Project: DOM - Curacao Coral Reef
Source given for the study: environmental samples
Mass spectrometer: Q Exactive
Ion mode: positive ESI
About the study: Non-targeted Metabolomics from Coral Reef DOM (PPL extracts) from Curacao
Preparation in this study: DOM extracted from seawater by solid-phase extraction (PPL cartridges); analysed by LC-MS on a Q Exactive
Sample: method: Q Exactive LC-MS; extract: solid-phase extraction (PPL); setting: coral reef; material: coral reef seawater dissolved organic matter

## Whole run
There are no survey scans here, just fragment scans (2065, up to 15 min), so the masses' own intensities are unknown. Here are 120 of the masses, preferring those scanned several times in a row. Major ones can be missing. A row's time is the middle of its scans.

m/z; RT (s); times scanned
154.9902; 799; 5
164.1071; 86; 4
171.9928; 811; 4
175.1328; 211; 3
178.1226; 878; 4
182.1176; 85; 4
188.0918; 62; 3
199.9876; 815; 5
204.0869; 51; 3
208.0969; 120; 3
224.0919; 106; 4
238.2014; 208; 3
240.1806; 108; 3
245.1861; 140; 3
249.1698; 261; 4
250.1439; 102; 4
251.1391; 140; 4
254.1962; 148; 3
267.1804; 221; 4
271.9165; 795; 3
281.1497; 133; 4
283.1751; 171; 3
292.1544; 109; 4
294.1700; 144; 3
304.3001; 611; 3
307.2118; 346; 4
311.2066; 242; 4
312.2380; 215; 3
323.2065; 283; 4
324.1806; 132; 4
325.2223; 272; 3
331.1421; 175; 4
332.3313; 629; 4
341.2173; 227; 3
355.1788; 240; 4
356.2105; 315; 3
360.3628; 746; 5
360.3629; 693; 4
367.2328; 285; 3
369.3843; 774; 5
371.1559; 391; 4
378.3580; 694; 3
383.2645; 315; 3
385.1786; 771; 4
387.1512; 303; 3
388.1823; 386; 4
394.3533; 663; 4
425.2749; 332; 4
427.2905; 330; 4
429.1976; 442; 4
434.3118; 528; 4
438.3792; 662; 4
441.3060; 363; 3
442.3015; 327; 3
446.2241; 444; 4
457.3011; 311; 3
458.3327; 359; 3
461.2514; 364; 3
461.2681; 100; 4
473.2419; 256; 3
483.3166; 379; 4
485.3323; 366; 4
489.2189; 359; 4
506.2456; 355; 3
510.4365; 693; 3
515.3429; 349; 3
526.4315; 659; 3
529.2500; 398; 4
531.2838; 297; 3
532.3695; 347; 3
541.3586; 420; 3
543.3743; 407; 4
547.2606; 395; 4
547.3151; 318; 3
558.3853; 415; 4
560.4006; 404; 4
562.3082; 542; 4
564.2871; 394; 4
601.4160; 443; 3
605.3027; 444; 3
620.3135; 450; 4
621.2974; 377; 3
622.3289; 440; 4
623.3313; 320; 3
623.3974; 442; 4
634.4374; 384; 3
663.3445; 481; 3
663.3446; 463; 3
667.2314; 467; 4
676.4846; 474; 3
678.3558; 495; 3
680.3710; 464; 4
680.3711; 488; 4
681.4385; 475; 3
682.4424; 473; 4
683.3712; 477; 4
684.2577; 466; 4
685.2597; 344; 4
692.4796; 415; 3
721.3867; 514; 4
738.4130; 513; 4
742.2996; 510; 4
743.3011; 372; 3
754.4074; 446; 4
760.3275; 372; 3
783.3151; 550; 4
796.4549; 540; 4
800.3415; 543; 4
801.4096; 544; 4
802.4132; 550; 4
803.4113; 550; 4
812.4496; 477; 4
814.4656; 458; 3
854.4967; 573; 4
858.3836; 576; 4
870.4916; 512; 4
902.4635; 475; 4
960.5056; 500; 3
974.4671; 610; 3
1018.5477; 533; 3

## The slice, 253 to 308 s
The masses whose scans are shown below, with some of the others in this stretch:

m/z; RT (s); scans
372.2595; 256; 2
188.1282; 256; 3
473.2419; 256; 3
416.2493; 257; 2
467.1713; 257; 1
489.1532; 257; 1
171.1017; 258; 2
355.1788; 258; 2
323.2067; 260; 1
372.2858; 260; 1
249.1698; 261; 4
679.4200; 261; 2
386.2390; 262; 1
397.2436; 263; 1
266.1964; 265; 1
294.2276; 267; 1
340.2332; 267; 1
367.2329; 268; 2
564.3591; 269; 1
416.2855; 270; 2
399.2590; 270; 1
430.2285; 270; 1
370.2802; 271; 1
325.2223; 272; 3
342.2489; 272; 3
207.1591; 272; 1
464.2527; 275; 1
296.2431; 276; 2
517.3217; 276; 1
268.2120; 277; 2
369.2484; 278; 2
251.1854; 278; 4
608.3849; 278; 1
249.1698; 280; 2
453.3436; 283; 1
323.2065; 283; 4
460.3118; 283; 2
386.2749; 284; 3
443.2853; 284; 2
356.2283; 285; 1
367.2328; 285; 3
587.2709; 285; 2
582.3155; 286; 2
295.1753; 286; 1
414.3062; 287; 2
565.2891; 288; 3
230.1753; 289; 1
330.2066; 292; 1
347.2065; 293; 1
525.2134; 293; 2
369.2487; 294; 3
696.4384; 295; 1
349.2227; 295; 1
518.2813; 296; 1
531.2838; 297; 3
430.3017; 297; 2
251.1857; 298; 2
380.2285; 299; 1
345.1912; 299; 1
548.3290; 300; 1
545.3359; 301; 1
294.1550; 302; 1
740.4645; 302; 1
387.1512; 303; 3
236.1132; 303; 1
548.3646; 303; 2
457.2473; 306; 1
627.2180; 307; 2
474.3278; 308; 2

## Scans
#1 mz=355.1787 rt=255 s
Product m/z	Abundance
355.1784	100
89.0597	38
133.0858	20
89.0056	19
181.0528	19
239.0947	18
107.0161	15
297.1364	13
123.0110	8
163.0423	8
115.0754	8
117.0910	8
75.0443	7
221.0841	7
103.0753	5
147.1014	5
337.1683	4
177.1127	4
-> Mass differences fit H2O to 337.1683. Fragments with one fitting formula: 147.1014 C7H15O3+, 133.0858 C6H13O3+, 117.0910 C6H13O2+, 115.0754 C6H11O2+, 103.0753 C5H11O2+, 89.0597 C4H9O2+, 75.0443 C3H7O2+. Commonly read as 133.0858 (polyethylene glycol unit), 89.0597 (polyethylene glycol unit), though other structures fit. Candidate ion formulas, none certain: C15H31O7S+, score 0.50.

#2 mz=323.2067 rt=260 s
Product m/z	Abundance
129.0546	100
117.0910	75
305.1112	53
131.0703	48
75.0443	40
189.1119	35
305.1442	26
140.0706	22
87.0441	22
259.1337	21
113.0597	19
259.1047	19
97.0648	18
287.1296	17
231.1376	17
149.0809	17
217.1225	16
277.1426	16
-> Fragments with one fitting formula: 149.0809 C6H13O4+, 140.0706 C7H10NO2+, 131.0703 C6H11O3+, 117.0910 C6H13O2+, 113.0597 C6H9O2+, 97.0648 C6H9O+, 87.0441 C4H7O2+, 75.0443 C3H7O2+.

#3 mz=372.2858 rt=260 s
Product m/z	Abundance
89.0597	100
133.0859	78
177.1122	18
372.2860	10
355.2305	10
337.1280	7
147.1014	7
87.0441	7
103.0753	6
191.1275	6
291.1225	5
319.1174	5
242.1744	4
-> C19H38N3O4+; most likely C19H37N3O4 as [M+H]+. No structure assigned. Estimated probability 0.90.
Annotated peaks:
  372.2860 = C19H38N3O4+ precursor
  242.1744 = C13H24NO3+ (loss of C6H14N2O)
  191.1275 = C9H19O4+ (loss of C10H19N3)
  147.1014 = C7H15O3+
  103.0753 = C5H11O2+
  87.0441 = C4H7O2+

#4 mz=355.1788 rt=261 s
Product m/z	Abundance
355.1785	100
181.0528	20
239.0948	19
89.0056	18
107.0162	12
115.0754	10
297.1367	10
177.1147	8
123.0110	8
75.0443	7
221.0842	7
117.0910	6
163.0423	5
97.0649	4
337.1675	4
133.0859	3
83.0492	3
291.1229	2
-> Mass differences fit H2O to 337.1675. Candidate ion formulas, none certain: C15H31O7S+, score 0.51. The first would be C15H30O7S as [M+H]+. Under C15H31O7S+: assigned product ions: 337.1675 C15H29O6S+, 297.1367 C12H25O6S+, 239.0948 C9H19O5S+, 221.0842 C9H17O4S+, 181.0528 C6H13O4S+, 163.0423 C6H11O3S+, 133.0859 C6H13O3+, 123.0110 C3H7O3S+, 117.0910 C6H13O2+, 115.0754 C6H11O2+, 107.0162 C3H7O2S+, 97.0649 C6H9O+, 89.0056 C3H5OS+, 83.0492 C5H7O+, 75.0443 C3H7O2+.

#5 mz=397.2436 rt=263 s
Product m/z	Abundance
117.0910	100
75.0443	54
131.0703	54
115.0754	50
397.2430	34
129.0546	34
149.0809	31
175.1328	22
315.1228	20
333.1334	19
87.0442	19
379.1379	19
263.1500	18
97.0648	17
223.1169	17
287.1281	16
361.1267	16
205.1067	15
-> C18H37O9+; most likely C18H36O9 as [M+H]+. No structure assigned. Estimated probability 0.90.
Annotated peaks:
  397.2430 = C18H37O9+ precursor
  223.1169 = C9H19O6+ (loss of C9H18O3)
  205.1067 = C9H17O5+ (loss of C9H20O4)
  175.1328 = C9H19O3+
  149.0809 = C6H13O4+
  131.0703 = C6H11O3+
  129.0546 = C6H9O3+
  117.0910 = C6H13O2+
  115.0754 = C6H11O2+
  97.0648 = C6H9O+
  87.0442 = C4H7O2+
  75.0443 = C3H7O2+

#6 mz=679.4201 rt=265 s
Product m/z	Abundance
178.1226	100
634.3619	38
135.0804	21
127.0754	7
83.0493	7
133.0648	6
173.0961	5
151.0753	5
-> Mass differences fit C2H7N to 634.3619. Fragments with one fitting formula: 135.0804 C9H11O+, 127.0754 C7H11O2+, 83.0493 C5H7O+.

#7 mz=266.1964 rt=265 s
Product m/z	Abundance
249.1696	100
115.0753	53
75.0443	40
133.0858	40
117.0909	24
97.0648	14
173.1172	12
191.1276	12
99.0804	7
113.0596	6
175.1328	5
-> C12H28NO5+; most likely C12H24O5 as [M+NH4]+. No structure assigned. Estimated probability 0.97.
Annotated peaks:
  249.1696 = C12H25O5+ (loss of NH3)
  191.1276 = C9H19O4+ (loss of C3H9NO)
  175.1328 = C9H19O3+ (loss of C3H9NO2)
  173.1172 = C9H17O3+
  133.0858 = C6H13O3+ (loss of C6H15NO2)
  117.0909 = C6H13O2+ (loss of C6H15NO3)
  115.0753 = C6H11O2+
  113.0596 = C6H9O2+
  99.0804 = C6H11O+
  97.0648 = C6H9O+
  75.0443 = C3H7O2+ (loss of C9H21NO3)

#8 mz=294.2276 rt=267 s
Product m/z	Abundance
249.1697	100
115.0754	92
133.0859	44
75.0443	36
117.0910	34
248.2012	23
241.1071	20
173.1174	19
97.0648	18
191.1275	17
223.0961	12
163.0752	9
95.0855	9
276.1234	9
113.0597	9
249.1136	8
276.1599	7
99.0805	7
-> Ion formula C14H32NO5+; adduct and structure open. Estimated probability 0.99.
Annotated peaks:
  249.1697 = C12H25O5+ (loss of C2H7N)
  191.1275 = C9H19O4+ (loss of C5H13NO)
  133.0859 = C6H13O3+ (loss of C8H19NO2)
  117.0910 = C6H13O2+ (loss of C8H19NO3)
  115.0754 = C6H11O2+
  113.0597 = C6H9O2+
  99.0805 = C6H11O+
  97.0648 = C6H9O+
  95.0855 = C7H11+
  75.0443 = C3H7O2+

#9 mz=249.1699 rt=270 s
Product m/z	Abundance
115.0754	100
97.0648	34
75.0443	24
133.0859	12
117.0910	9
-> Elutes with scan 7, and the two masses fit one molecule, C12H24O5, as [M+NH4]+ there and [M+H]+ here. So this ion is probably C12H25O5+.
Annotated peaks:
  133.0859 = C6H13O3+ (loss of C6H12O2)
  117.0910 = C6H13O2+ (loss of C6H12O3)
  115.0754 = C6H11O2+ (loss of C6H14O3)
  97.0648 = C6H9O+
  75.0443 = C3H7O2+ (loss of C9H18O3)

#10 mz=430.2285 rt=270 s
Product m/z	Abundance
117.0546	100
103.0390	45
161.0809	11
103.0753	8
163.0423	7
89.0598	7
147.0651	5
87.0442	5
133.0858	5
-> Likely COC(=O)COCCOCCOCCOCCOCCOCCOCC(=O)O (C17H32O11, [M+NH4]+). Estimated probability 0.74.
Chance of each structure for C17H32O11 [M+NH4]+:
  COC(=O)COCCOCCOCCOCCOCCOCCOCC(=O)O (74%)
  none of these (26%)
Annotated peaks:
  161.0809 = C7H13O4+ from *CCOCCOCC(=O)OC
  147.0651 = C6H11O4+
  133.0858 = C6H13O3+
  117.0546 = C5H9O3+ from *CCOCC(=O)OC
  103.0753 = C5H11O2+
  103.0390 = C4H7O3+
  89.0598 = C4H9O2+
  87.0442 = C4H7O2+

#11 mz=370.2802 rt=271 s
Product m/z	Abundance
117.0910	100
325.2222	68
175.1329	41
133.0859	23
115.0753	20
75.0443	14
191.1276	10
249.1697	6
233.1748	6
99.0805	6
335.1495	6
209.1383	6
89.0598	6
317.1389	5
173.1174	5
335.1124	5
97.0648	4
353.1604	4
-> C17H40NO7+; most likely C17H36O7 as [M+NH4]+. No structure assigned. Estimated probability 0.92.
Annotated peaks:
  325.2222 = C15H33O7+ (loss of C2H7N)
  209.1383 = C9H21O5+ (loss of C8H19NO2)
  191.1276 = C9H19O4+
  175.1329 = C9H19O3+
  173.1174 = C9H17O3+
  133.0859 = C6H13O3+
  117.0910 = C6H13O2+
  115.0753 = C6H11O2+
  99.0805 = C6H11O+
  97.0648 = C6H9O+
  89.0598 = C4H9O2+
  75.0443 = C3H7O2+

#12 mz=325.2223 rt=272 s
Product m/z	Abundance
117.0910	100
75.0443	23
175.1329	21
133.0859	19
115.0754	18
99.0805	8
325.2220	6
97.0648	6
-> C15H33O7+; most likely C15H32O7 as [M+H]+. No structure assigned. Estimated probability 0.99.
Chance of each structure for C15H32O7 [M+H]+:
  CC(CO)OCC(C)OCC(C)OCC(C)OCC(O)CO (in silico) (6%)
  CC(O)COC(C)COC(C)COC(C)COCC(O)CO (in silico) (6%)
  none of these (88%)
Annotated peaks:
  325.2220 = C15H33O7+ precursor
  175.1329 = C9H19O3+ (loss of C6H14O4)
  133.0859 = C6H13O3+ (loss of C9H20O4)
  117.0910 = C6H13O2+
  115.0754 = C6H11O2+
  99.0805 = C6H11O+
  97.0648 = C6H9O+
  75.0443 = C3H7O2+

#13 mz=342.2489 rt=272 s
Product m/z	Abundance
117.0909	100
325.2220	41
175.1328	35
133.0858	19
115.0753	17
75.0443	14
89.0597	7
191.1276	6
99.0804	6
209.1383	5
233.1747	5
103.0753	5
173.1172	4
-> Elutes with scan 12, and together they fit one molecule, C15H32O7, as [M+H]+ there and [M+NH4]+ here. That would make the ion C15H36NO7+.
Annotated peaks:
  325.2220 = C15H33O7+ (loss of NH3)
  233.1747 = C12H25O4+
  209.1383 = C9H21O5+ (loss of C6H15NO2)
  175.1328 = C9H19O3+
  173.1172 = C9H17O3+
  133.0858 = C6H13O3+
  117.0909 = C6H13O2+
  115.0753 = C6H11O2+
  103.0753 = C5H11O2+
  99.0804 = C6H11O+
  89.0597 = C4H9O2+
  75.0443 = C3H7O2+

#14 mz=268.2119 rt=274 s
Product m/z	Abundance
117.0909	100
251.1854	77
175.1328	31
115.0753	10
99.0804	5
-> C12H30NO5+; most likely C12H26O5 as [M+NH4]+. No structure assigned. Estimated probability 0.98. Class: Organooxygen compounds.
Chance of each structure for C12H26O5 [M+NH4]+:
  3-[3-[3-(3-hydroxypropoxy)propoxy]propoxy]propan-1-ol, OCCCOCCCOCCCOCCCO (22%)
  CC(O)COCC(C)OC(C)COCC(C)O (10%)
  CC(O)COC(C)COCC(C)OCC(C)O (3%)
  none of these (65%)
Annotated peaks:
  251.1854 = C12H27O5+ (loss of NH3)
  175.1328 = C9H19O3+
  117.0909 = C6H13O2+
  115.0753 = C6H11O2+
  99.0804 = C6H11O+

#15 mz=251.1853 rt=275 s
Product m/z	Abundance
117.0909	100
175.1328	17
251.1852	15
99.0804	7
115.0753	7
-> Ion formula C12H27O5+; adduct and structure open. Estimated probability 1.00.
Annotated peaks:
  251.1852 = C12H27O5+ precursor
  175.1328 = C9H19O3+ (loss of C3H8O2)
  117.0909 = C6H13O2+ (loss of C6H14O3)
  115.0753 = C6H11O2+
  99.0804 = C6H11O+

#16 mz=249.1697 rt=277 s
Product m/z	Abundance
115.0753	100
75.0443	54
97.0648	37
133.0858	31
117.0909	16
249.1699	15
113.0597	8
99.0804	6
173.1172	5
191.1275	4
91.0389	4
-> Ion formula C12H25O5+; adduct and structure open. Estimated probability 1.00.
Annotated peaks:
  249.1699 = C12H25O5+ precursor
  191.1275 = C9H19O4+ (loss of C3H6O)
  173.1172 = C9H17O3+ (loss of C3H8O2)
  133.0858 = C6H13O3+ (loss of C6H12O2)
  117.0909 = C6H13O2+ (loss of C6H12O3)
  115.0753 = C6H11O2+ (loss of C6H14O3)
  113.0597 = C6H9O2+
  99.0804 = C6H11O+ (loss of C6H14O4)
  97.0648 = C6H9O+
  91.0389 = C3H7O3+ (loss of C9H18O2)
  75.0443 = C3H7O2+ (loss of C9H18O3)

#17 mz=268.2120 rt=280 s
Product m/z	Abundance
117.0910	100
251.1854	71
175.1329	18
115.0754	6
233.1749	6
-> C12H30NO5+; most likely C12H26O5 as [M+NH4]+. No structure assigned. Estimated probability 0.99. Class: Organooxygen compounds.
Chance of each structure for C12H26O5 [M+NH4]+:
  3-[3-[3-(3-hydroxypropoxy)propoxy]propoxy]propan-1-ol, OCCCOCCCOCCCOCCCO (22%)
  CC(O)COCC(C)OC(C)COCC(C)O (10%)
  CC(O)COC(C)COCC(C)OCC(C)O (3%)
  none of these (65%)
Annotated peaks:
  251.1854 = C12H27O5+ (loss of NH3)
  233.1749 = C12H25O4+ (loss of H2O + NH3)
  175.1329 = C9H19O3+
  117.0910 = C6H13O2+
  115.0754 = C6H11O2+

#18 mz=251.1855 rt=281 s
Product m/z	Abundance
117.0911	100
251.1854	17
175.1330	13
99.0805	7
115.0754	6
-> Ion formula C12H27O5+; adduct and structure open. Estimated probability 1.00. Class: Organooxygen compounds.
Annotated peaks:
  251.1854 = C12H27O5+ precursor
  175.1330 = C9H19O3+ (loss of C3H8O2)
  117.0911 = C6H13O2+ (loss of C6H14O3)
  115.0754 = C6H11O2+
  99.0805 = C6H11O+

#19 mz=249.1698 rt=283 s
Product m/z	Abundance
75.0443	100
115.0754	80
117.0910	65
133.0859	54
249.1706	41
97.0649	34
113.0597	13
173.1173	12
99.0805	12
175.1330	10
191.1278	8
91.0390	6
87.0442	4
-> Ion formula C12H25O5+; adduct and structure open. Estimated probability 1.00.
Annotated peaks:
  249.1706 = C12H25O5+ precursor
  191.1278 = C9H19O4+ (loss of C3H6O)
  175.1330 = C9H19O3+ (loss of C3H6O2)
  173.1173 = C9H17O3+ (loss of C3H8O2)
  133.0859 = C6H13O3+ (loss of C6H12O2)
  117.0910 = C6H13O2+ (loss of C6H12O3)
  115.0754 = C6H11O2+ (loss of C6H14O3)
  113.0597 = C6H9O2+
  99.0805 = C6H11O+ (loss of C6H14O4)
  97.0649 = C6H9O+
  91.0390 = C3H7O3+ (loss of C9H18O2)
  87.0442 = C4H7O2+ (loss of C8H18O3)
  75.0443 = C3H7O2+ (loss of C9H18O3)

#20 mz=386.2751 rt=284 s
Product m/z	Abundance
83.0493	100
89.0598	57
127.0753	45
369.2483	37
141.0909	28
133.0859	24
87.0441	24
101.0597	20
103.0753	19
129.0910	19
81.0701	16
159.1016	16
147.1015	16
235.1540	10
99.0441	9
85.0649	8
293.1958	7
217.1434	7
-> C17H40NO8+; most likely C17H36O8 as [M+NH4]+. No structure assigned. Estimated probability 0.99.
Chance of each structure for C17H36O8 [M+NH4]+:
  OCCCOCC(COCCCO)(COCCCO)COCCCO (6%)
  pentaerythritol propoxylate (5/4 PO/OH), CC(O)COCC(COCC(C)O)(COCC(C)O)COCC(C)O (4%)
  none of these (90%)
Annotated peaks:
  369.2483 = C17H37O8+ (loss of NH3)
  293.1958 = C14H29O6+
  159.1016 = C8H15O3+
  147.1015 = C7H15O3+
  141.0909 = C8H13O2+
  133.0859 = C6H13O3+
  129.0910 = C7H13O2+
  127.0753 = C7H11O2+
  103.0753 = C5H11O2+
  101.0597 = C5H9O2+
  99.0441 = C5H7O2+
  89.0598 = C4H9O2+
  87.0441 = C4H7O2+
  85.0649 = C5H9O+
  83.0493 = C5H7O+
  81.0701 = C6H9+

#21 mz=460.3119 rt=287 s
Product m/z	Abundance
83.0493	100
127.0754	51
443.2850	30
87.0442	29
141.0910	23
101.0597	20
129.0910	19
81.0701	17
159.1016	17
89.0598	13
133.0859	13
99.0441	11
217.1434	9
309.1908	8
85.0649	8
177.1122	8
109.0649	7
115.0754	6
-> C20H46NO10+; most likely C20H42O10 as [M+NH4]+. No structure assigned. Estimated probability 0.91.
Chance of each structure for C20H42O10 [M+NH4]+:
  CC(O)COCC(COCCOCCOCCO)(COCC(C)O)COCC(C)O (in silico) (10%)
  1,2,3,4,5-pentakis(2-methoxyethoxy)pentane, COCCOCC(OCCOC)C(OCCOC)C(COCCOC)OCCOC (4%)
  none of these (86%)
Annotated peaks:
  443.2850 = C20H43O10+ (loss of NH3)
  217.1434 = C11H21O4+
  177.1122 = C8H17O4+
  159.1016 = C8H15O3+
  141.0910 = C8H13O2+
  133.0859 = C6H13O3+
  129.0910 = C7H13O2+
  127.0754 = C7H11O2+
  115.0754 = C6H11O2+
  109.0649 = C7H9O+
  101.0597 = C5H9O2+
  99.0441 = C5H7O2+
  89.0598 = C4H9O2+
  87.0442 = C4H7O2+
  85.0649 = C5H9O+
  83.0493 = C5H7O+
  81.0701 = C6H9+

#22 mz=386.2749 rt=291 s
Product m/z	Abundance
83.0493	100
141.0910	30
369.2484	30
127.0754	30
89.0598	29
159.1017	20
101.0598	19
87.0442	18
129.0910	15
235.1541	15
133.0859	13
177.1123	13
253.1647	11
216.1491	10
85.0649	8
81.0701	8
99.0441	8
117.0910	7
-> C17H40NO8+; most likely C17H36O8 as [M+NH4]+. No structure assigned. Estimated probability 0.92.
Chance of each structure for C17H36O8 [M+NH4]+:
  pentaerythritol propoxylate (5/4 PO/OH), CC(O)COCC(COCC(C)O)(COCC(C)O)COCC(C)O (18%)
  OCCCOCC(COCCCO)(COCCCO)COCCCO (15%)
  none of these (67%)
Annotated peaks:
  369.2484 = C17H37O8+ (loss of NH3)
  253.1647 = C11H25O6+ (loss of C6H15NO2)
  177.1123 = C8H17O4+
  159.1017 = C8H15O3+
  141.0910 = C8H13O2+
  133.0859 = C6H13O3+
  129.0910 = C7H13O2+
  127.0754 = C7H11O2+
  117.0910 = C6H13O2+
  101.0598 = C5H9O2+
  99.0441 = C5H7O2+
  89.0598 = C4H9O2+
  87.0442 = C4H7O2+
  85.0649 = C5H9O+
  83.0493 = C5H7O+
  81.0701 = C6H9+

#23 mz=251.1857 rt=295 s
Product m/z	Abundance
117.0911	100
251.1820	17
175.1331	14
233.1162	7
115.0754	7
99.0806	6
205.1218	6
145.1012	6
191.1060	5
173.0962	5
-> C12H27O5+; most likely C12H26O5 as [M+H]+. No structure assigned. Estimated probability 0.98.
Chance of each structure for C12H26O5 [M+H]+:
  Tetrapropylene glycol, CC(O)COC(C)COC(C)COC(C)CO (11%)
  3-[3-[3-(3-hydroxypropoxy)propoxy]propoxy]propan-1-ol, OCCCOCCCOCCCOCCCO (7%)
  CC(O)COC(C)COCC(C)OCC(C)O (6%)
  CC(O)COCC(C)OC(C)COCC(C)O (4%)
  none of these (72%)
Annotated peaks:
  175.1331 = C9H19O3+ (loss of C3H8O2)
  117.0911 = C6H13O2+ (loss of C6H14O3)
  115.0754 = C6H11O2+
  99.0806 = C6H11O+

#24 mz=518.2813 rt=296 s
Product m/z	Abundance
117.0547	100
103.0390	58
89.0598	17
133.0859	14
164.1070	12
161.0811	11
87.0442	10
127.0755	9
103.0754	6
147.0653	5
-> Tentatively COC(=O)COCCOCCOCCOCCOCCOCCOCCOCCOCC(=O)O (C21H40O13, [M+NH4]+). Estimated probability 0.66.
Chance of each structure for C21H40O13 [M+NH4]+:
  COC(=O)COCCOCCOCCOCCOCCOCCOCCOCCOCC(=O)O (66%)
  none of these (34%)
Annotated peaks:
  164.1070 = C10H14NO+
  161.0811 = C7H13O4+
  147.0653 = C6H11O4+
  133.0859 = C6H13O3+
  127.0755 = C7H11O2+
  117.0547 = C5H9O3+
  103.0754 = C5H11O2+
  103.0390 = C4H7O3+
  89.0598 = C4H9O2+
  87.0442 = C4H7O2+

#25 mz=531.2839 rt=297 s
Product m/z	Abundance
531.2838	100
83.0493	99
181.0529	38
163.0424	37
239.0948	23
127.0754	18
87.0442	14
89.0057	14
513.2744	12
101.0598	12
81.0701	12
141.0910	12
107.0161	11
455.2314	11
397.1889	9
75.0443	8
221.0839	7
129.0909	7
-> Formula only (level 4): C23H46O11S, [M+H]+.
Annotated peaks:
  531.2838 = C23H47O11S+ precursor
  455.2314 = C20H39O9S+ (loss of C3H8O2)
  397.1889 = C17H33O8S+ (loss of C6H14O3)
  239.0948 = C9H19O5S+
  221.0839 = C9H17O4S+
  181.0529 = C6H13O4S+
  163.0424 = C6H11O3S+
  141.0910 = C8H13O2+
  129.0909 = C7H13O2+
  127.0754 = C7H11O2+
  107.0161 = C3H7O2S+
  101.0598 = C5H9O2+
  89.0057 = C3H5OS+
  87.0442 = C4H7O2+
  83.0493 = C5H7O+
  81.0701 = C6H9+
  75.0443 = C3H7O2+

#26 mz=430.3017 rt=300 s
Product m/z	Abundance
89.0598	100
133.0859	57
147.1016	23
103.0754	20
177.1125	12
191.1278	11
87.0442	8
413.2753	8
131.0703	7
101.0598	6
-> C19H44NO9+; most likely C19H40O9 as [M+NH4]+. No structure assigned. Estimated probability 0.97.
Annotated peaks:
  413.2753 = C19H41O9+ (loss of NH3)
  191.1278 = C9H19O4+
  177.1125 = C8H17O4+
  147.1016 = C7H15O3+
  133.0859 = C6H13O3+
  131.0703 = C6H11O3+
  103.0754 = C5H11O2+
  101.0598 = C5H9O2+
  89.0598 = C4H9O2+
  87.0442 = C4H7O2+

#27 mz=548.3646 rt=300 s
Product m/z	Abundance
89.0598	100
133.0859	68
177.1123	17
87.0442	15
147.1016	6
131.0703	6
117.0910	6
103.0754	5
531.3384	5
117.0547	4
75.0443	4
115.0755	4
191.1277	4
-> C24H54NO12+; most likely C24H50O12 as [M+NH4]+. No structure assigned. Estimated probability 0.94.
Annotated peaks:
  531.3384 = C24H51O12+ (loss of NH3)
  191.1277 = C9H19O4+
  177.1123 = C8H17O4+
  147.1016 = C7H15O3+
  133.0859 = C6H13O3+
  131.0703 = C6H11O3+
  117.0910 = C6H13O2+
  117.0547 = C5H9O3+
  115.0755 = C6H11O2+
  103.0754 = C5H11O2+
  89.0598 = C4H9O2+
  87.0442 = C4H7O2+
  75.0443 = C3H7O2+

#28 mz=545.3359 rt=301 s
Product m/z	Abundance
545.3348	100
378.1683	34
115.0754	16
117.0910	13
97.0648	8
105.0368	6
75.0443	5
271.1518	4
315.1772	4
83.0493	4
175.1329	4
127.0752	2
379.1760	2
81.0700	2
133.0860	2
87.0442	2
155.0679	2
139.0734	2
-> Fragments with one fitting formula: 133.0860 C6H13O3+, 127.0752 C7H11O2+, 117.0910 C6H13O2+, 115.0754 C6H11O2+, 97.0648 C6H9O+, 87.0442 C4H7O2+, 83.0493 C5H7O+, 81.0700 C6H9+, 75.0443 C3H7O2+.

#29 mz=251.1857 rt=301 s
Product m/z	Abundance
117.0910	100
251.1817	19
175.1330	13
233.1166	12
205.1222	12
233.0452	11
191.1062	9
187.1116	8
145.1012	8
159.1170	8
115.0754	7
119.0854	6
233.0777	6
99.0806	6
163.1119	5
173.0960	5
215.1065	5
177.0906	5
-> C12H27O5+; most likely C12H26O5 as [M+H]+. No structure assigned. Estimated probability 0.98. Class: Organooxygen compounds.
Annotated peaks:
  175.1330 = C9H19O3+ (loss of C3H8O2)
  163.1119 = C11H15O+
  119.0854 = C9H11+
  117.0910 = C6H13O2+ (loss of C6H14O3)
  115.0754 = C6H11O2+
  99.0806 = C6H11O+

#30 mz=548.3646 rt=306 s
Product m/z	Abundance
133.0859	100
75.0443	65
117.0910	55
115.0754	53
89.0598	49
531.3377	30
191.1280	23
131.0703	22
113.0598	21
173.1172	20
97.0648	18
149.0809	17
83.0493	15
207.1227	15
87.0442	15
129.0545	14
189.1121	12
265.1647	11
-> C24H54NO12+; most likely C24H50O12 as [M+NH4]+. No structure assigned. Estimated probability 1.00.
Annotated peaks:
  531.3377 = C24H51O12+ (loss of NH3)
  265.1647 = C12H25O6+
  207.1227 = C9H19O5+
  191.1280 = C9H19O4+
  189.1121 = C9H17O4+
  173.1172 = C9H17O3+
  149.0809 = C6H13O4+
  133.0859 = C6H13O3+
  131.0703 = C6H11O3+
  129.0545 = C6H9O3+
  117.0910 = C6H13O2+
  115.0754 = C6H11O2+
  113.0598 = C6H9O2+
  97.0648 = C6H9O+
  89.0598 = C4H9O2+
  87.0442 = C4H7O2+
  83.0493 = C5H7O+
  75.0443 = C3H7O2+

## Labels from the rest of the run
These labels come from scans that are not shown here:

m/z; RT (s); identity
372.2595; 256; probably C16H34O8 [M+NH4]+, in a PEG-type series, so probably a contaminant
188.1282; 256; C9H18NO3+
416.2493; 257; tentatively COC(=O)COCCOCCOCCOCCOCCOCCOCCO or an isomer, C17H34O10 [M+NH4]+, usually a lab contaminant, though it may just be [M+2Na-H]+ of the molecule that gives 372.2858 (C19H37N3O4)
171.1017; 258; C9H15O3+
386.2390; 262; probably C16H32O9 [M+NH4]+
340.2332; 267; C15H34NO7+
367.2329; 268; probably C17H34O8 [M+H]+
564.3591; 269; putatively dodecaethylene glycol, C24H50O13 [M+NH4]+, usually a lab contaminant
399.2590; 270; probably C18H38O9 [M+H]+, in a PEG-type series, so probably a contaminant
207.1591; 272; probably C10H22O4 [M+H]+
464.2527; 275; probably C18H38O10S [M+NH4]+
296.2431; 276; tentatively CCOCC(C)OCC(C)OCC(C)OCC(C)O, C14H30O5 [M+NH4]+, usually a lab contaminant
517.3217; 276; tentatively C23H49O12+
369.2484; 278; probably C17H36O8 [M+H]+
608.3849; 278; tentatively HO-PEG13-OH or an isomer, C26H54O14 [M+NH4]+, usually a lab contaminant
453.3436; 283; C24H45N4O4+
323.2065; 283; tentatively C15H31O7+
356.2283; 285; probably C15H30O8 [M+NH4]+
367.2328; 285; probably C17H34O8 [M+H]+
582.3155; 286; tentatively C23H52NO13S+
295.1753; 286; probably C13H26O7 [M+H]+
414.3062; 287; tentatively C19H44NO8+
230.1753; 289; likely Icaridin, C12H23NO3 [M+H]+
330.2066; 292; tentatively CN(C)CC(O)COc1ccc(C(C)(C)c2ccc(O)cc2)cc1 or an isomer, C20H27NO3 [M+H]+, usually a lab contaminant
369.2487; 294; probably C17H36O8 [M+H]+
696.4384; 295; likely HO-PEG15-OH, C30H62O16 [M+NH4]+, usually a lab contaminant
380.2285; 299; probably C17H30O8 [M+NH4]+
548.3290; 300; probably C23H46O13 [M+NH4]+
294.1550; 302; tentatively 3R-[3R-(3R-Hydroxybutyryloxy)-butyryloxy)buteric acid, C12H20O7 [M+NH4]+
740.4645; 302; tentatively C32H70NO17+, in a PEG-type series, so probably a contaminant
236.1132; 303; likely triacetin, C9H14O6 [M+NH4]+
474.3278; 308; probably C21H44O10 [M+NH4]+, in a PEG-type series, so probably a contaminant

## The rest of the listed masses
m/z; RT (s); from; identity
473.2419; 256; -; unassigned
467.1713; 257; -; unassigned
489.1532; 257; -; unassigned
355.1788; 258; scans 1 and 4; unassigned
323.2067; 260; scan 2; unassigned
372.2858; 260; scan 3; probably C19H37N3O4 [M+H]+
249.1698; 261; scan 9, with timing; probably [M+H]+ of the molecule that gives 266.1964 (C12H24O5)
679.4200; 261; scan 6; unassigned
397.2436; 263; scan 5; probably C18H36O9 [M+H]+
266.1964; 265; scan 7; probably C12H24O5 [M+NH4]+
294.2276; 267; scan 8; C14H32NO5+
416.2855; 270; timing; probably [M+NH4]+ of the molecule that gives 399.2590 (C18H38O9), in a PEG-type series, so probably a contaminant
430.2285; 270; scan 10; likely COC(=O)COCCOCCOCCOCCOCCOCCOCC(=O)O, C17H32O11 [M+NH4]+, usually a lab contaminant
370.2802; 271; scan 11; probably C17H36O7 [M+NH4]+
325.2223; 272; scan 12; probably C15H32O7 [M+H]+
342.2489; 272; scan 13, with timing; probably [M+NH4]+ of the molecule that gives 325.2223 (C15H32O7)
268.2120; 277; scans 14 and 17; probably C12H26O5 [M+NH4]+
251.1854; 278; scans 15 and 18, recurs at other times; C12H27O5+ (perhaps background, or a peak's tail)
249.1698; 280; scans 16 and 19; C12H25O5+
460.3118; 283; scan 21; probably C20H42O10 [M+NH4]+, in a PEG-type series, so probably a contaminant
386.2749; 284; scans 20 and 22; probably C17H36O8 [M+NH4]+, in a PEG-type series, so probably a contaminant
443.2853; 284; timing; probably [M+H]+ of the molecule that gives 460.3118 (C20H42O10), in a PEG-type series, so probably a contaminant
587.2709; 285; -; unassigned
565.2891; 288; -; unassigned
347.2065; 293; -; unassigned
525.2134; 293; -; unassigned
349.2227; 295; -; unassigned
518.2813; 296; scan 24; tentatively COC(=O)COCCOCCOCCOCCOCCOCCOCCOCCOCC(=O)O, C21H40O13 [M+NH4]+, usually a lab contaminant
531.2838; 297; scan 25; probably C23H46O11S [M+H]+
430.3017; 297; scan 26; probably C19H40O9 [M+NH4]+, in a PEG-type series, so probably a contaminant
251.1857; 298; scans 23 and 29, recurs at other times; probably C12H26O5 [M+H]+ (perhaps background, or a peak's tail)
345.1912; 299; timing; probably [M+H-H2O]+ of the molecule that gives 380.2285 (C17H30O8)
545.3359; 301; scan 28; unassigned
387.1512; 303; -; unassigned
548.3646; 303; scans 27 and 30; probably C24H50O12 [M+NH4]+, in a PEG-type series, so probably a contaminant
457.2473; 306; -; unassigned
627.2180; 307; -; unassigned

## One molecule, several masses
- At 265 s, 2 masses probably come from one molecule, C12H24O5: 266.1964 [M+NH4]+ and 249.1698 [M+H]+.
- At 270 s, 2 masses probably come from one molecule, C18H38O9, in a PEG-type series, so probably a contaminant: 399.2590 [M+H]+ and 416.2855 [M+NH4]+.
- At 272 s, 2 masses probably come from one molecule, C15H32O7: 325.2223 [M+H]+ and 342.2489 [M+NH4]+.
- At 283 s, 2 masses probably come from one molecule, C20H42O10, in a PEG-type series, so probably a contaminant: 460.3118 [M+NH4]+ and 443.2853 [M+H]+.
- At 299 s, 2 masses probably come from one molecule, C17H30O8: 380.2285 [M+NH4]+ and 345.1912 [M+H-H2O]+.